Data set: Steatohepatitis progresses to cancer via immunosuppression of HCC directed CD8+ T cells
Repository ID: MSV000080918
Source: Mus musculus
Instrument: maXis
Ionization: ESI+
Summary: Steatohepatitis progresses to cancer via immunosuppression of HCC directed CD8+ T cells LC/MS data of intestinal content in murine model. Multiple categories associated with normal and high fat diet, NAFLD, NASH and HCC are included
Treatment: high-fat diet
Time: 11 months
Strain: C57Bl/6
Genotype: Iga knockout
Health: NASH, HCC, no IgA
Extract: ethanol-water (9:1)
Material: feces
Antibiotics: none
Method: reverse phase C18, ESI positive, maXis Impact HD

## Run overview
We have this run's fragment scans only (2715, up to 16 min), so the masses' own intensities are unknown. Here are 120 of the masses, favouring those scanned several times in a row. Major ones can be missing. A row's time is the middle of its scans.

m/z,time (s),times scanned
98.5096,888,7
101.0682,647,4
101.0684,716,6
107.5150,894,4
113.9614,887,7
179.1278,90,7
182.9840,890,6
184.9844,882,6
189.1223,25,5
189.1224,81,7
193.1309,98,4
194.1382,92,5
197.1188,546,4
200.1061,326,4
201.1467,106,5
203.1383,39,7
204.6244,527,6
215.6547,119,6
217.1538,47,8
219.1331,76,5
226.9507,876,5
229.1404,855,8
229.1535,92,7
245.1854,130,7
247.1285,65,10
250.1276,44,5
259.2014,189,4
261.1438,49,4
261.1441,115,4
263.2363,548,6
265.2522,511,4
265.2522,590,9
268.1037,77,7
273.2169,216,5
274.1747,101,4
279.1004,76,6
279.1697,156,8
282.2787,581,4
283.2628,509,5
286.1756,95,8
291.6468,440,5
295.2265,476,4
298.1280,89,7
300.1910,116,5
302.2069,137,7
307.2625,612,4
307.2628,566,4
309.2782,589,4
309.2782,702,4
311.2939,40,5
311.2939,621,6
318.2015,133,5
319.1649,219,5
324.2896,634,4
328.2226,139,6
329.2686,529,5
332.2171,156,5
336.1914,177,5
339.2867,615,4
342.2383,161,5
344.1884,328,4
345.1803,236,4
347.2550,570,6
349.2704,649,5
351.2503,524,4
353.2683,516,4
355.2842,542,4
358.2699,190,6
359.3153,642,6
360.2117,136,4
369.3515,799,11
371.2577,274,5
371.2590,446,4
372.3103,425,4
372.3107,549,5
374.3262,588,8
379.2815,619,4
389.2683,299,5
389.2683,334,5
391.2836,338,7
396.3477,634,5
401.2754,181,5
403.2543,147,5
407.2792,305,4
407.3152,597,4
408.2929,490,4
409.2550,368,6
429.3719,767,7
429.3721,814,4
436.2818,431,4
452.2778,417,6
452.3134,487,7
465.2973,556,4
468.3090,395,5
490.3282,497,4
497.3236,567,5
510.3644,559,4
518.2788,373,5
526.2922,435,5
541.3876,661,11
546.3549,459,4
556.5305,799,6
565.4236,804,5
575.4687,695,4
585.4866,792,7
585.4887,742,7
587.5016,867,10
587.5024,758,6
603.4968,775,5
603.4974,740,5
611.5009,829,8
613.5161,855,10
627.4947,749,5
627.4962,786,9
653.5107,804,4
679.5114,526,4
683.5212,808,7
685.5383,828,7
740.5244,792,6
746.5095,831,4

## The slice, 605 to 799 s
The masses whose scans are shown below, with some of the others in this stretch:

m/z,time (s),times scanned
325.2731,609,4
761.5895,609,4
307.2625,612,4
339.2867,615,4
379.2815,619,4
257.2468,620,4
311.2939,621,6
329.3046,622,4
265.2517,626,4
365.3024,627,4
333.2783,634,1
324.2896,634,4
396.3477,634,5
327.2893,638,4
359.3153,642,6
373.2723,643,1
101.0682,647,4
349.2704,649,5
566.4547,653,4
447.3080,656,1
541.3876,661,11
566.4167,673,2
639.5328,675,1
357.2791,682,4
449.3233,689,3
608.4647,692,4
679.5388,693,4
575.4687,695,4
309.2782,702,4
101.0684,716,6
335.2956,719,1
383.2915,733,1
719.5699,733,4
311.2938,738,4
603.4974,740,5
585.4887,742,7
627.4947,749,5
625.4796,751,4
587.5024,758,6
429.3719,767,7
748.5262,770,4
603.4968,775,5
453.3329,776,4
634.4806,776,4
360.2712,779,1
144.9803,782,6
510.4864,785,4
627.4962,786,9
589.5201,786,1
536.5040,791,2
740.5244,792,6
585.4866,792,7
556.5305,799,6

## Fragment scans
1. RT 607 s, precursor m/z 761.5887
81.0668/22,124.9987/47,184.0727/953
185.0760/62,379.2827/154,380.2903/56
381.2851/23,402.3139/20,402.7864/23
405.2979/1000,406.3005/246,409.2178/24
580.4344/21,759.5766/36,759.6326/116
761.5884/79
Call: Probably PC 34:1, C42H82NO8P, as [M+H]+. What was isolated is the M+1 isotope of that ion.

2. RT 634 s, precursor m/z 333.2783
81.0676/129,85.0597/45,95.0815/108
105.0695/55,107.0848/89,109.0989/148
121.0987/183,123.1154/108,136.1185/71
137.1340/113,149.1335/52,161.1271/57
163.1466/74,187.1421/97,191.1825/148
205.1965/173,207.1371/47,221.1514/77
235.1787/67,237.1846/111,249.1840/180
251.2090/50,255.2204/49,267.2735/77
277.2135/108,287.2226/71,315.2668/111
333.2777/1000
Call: The ion is C22H37O2+.

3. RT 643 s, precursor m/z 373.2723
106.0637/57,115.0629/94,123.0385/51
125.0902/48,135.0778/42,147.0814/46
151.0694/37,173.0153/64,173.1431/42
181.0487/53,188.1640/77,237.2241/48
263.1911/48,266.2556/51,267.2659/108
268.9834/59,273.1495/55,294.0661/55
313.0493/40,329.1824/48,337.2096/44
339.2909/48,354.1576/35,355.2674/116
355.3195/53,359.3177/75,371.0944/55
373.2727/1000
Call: Tentative composition C24H37O3+. This scan alone may not settle the call.

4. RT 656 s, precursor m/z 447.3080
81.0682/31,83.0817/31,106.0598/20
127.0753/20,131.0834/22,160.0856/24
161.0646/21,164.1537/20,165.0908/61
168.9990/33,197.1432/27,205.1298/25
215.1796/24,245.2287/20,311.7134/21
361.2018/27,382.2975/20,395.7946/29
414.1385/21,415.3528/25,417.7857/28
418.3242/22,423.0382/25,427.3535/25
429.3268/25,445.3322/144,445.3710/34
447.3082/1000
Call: By mass alone: 165.0908 C10H13O2+, 160.0856 C9H10N3+, 127.0753 C7H11O2+.

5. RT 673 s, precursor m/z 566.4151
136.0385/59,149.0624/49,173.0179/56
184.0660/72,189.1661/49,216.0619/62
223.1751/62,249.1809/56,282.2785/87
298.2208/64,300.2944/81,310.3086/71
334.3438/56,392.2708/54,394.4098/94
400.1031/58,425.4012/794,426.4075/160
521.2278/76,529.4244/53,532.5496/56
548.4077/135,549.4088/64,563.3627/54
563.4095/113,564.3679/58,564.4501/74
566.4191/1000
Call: Tentative formulas, best first: C31H56N3O6+ 0.32.

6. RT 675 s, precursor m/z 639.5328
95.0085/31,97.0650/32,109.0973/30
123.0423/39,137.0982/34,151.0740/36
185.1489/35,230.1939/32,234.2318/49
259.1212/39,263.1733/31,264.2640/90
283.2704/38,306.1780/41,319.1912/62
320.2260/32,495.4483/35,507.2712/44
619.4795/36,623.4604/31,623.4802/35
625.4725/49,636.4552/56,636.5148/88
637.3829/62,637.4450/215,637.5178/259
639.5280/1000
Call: By mass alone: 97.0650 C6H9O+.

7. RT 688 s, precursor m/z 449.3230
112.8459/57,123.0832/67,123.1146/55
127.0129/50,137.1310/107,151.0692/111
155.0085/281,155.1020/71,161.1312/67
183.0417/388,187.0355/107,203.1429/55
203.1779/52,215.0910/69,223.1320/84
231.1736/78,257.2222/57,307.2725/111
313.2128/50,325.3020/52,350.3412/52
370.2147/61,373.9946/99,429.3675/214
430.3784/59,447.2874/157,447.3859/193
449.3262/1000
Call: By mass alone: 161.1312 C12H17+, 137.1310 C10H17+.

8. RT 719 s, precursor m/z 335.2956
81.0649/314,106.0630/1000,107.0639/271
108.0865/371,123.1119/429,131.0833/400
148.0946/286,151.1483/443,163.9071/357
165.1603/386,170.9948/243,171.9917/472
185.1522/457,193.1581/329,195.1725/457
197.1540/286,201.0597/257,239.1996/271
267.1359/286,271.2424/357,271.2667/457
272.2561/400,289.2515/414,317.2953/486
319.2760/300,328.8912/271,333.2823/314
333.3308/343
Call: Losses from the precursor: C2H6O to 289.2515. By mass alone: 151.1483 C11H19+.

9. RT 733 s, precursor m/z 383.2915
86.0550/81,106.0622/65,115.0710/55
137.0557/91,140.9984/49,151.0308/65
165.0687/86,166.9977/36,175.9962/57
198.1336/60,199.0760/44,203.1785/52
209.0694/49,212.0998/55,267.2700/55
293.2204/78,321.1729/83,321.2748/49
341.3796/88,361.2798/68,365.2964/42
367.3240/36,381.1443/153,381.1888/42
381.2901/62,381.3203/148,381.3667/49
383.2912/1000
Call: Tentative composition C24H40NaO2+. Another ion of the same compound would help confirm this.

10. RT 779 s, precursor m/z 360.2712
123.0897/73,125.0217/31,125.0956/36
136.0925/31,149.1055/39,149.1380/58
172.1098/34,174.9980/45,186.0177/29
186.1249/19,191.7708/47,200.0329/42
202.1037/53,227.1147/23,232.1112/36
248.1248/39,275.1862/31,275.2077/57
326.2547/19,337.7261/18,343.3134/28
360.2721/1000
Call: By mass alone: 149.1380 C5H17N4O+, 125.0956 C8H13O+.

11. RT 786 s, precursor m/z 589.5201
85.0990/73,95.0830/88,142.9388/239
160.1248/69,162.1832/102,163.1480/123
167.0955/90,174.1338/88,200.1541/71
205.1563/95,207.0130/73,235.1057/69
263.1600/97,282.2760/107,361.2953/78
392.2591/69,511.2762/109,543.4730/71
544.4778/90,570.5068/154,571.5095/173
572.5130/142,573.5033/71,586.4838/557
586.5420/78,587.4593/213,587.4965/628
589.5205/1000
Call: Losses from the precursor: H2O to 571.5095. By mass alone: 163.1480 C12H19+.

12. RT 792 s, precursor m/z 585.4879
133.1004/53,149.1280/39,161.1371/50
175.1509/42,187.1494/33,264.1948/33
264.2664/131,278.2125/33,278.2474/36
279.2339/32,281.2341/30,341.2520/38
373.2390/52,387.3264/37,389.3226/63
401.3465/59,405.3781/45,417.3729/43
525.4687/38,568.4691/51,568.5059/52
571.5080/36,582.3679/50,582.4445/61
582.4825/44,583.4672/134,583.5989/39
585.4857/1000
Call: Tentative composition C38H65O4+.

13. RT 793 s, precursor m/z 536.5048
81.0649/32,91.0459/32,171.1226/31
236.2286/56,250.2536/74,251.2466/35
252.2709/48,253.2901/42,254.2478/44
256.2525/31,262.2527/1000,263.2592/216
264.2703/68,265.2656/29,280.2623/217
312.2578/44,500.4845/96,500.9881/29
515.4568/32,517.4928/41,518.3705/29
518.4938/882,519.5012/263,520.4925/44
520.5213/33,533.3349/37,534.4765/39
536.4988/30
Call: Likely formula C34H65NO3 ([M+H]+, ion C34H66NO3+). This scan alone may not settle the call.
Assigned peaks:
- m/z 254.2478 C16H32NO+
- m/z 262.2527 C18H32N+
- m/z 280.2623 C18H34NO+
- m/z 536.4988 precursor

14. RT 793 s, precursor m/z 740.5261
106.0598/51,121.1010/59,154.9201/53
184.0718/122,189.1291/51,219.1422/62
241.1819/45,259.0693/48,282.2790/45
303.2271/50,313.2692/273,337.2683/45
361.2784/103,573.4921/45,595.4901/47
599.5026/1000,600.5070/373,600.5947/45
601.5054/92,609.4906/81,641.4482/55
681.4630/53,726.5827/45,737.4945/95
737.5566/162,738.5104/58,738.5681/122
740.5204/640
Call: The ion is C41H75NO8P+. Likely class: Glycerophospholipids. This scan alone may not settle the call.
Assigned peaks:
- m/z 121.1010 C9H13+
- m/z 184.0718 C5H15NO4P+
- m/z 282.2790 C18H36NO+
- m/z 599.5026 C39H67O4+
- m/z 641.4482 C36H66O7P+ (C5H9NO lost)
- m/z 740.5204 precursor

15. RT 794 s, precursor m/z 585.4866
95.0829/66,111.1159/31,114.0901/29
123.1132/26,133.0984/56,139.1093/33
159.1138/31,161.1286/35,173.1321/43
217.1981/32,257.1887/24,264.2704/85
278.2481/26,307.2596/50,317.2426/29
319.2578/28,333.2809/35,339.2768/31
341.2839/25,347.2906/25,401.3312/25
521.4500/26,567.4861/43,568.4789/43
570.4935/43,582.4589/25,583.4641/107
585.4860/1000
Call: Tentative composition C38H65O4+. This scan alone may not settle the call.

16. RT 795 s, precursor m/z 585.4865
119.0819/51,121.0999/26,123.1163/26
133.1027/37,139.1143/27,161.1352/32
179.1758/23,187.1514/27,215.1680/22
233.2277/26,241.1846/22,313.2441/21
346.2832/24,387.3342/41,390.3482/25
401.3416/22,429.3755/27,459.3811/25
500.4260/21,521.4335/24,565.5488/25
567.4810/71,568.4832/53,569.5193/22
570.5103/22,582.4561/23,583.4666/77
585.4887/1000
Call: By mass alone: 123.1163 C9H15+, 121.0999 C9H13+.

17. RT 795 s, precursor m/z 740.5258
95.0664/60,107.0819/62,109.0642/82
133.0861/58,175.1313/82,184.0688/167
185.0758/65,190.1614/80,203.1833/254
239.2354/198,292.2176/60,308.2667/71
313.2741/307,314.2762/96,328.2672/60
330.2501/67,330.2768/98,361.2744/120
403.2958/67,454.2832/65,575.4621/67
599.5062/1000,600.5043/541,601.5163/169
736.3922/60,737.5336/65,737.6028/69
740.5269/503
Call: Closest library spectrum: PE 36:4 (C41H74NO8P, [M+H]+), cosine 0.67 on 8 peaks; too weak to name it. Losses from the precursor: C2H8NO4P to 599.5062. By mass alone: 133.0861 C6H13O3+.

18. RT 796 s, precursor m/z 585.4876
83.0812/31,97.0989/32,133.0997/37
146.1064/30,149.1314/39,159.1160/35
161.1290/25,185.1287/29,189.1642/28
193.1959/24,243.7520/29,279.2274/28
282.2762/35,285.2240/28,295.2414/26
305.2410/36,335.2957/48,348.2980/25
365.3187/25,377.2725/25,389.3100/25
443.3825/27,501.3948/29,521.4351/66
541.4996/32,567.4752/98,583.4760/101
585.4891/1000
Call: Losses from the precursor: H2O to 567.4752. By mass alone: 159.1160 C12H15+, 149.1314 C11H17+, 133.0997 C10H13+.

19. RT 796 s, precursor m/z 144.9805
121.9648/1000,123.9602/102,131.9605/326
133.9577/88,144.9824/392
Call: Likely inorganic or metal-containing ion.

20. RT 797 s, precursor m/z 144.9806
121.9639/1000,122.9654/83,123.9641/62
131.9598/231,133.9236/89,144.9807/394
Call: Likely inorganic or metal-containing ion.

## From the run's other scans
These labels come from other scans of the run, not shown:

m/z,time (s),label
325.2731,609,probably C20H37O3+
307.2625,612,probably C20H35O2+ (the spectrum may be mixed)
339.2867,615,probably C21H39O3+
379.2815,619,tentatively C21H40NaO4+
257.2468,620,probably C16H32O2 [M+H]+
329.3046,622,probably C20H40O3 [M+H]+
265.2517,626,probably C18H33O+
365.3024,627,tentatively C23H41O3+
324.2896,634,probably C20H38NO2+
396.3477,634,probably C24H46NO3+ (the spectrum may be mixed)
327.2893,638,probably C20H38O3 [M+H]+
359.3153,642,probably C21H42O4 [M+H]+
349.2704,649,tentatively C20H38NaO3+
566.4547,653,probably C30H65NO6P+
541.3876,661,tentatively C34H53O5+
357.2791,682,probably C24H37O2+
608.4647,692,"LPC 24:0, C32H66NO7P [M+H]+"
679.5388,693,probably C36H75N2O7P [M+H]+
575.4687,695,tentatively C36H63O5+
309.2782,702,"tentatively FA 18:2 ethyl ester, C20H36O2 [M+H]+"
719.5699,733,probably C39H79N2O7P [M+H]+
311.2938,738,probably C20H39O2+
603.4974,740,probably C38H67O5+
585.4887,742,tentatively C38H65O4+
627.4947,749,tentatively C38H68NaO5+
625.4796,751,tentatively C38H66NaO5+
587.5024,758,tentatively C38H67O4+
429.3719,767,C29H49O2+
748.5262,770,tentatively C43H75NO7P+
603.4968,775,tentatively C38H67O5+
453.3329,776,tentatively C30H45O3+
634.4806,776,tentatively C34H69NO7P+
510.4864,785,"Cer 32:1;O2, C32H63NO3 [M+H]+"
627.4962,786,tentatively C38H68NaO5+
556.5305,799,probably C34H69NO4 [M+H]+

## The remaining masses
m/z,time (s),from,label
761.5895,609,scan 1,perhaps an isotope peak of C42H83NO8P+
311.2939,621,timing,probably [M+H-H2O]+ of the molecule that gives 329.3046 (C20H40O3)
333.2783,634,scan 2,probably C22H37O2+
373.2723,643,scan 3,tentatively C24H37O3+
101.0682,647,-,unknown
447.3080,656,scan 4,unknown
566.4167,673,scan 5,unknown
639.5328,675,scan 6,unknown
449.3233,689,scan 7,unknown
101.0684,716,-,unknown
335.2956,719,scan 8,unknown
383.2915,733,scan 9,tentatively C24H40NaO2+
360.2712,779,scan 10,unknown
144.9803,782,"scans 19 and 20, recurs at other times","probably an inorganic or metal-containing ion (perhaps background, or a peak's tail)"
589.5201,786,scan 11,unknown
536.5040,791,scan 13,probably C34H65NO3 [M+H]+
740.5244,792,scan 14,probably C41H75NO8P+
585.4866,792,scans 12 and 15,tentatively C38H65O4+

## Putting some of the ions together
- At 622 s, 2 masses probably come from one molecule, C20H40O3: 329.3046 [M+H]+ and 311.2939 [M+H-H2O]+.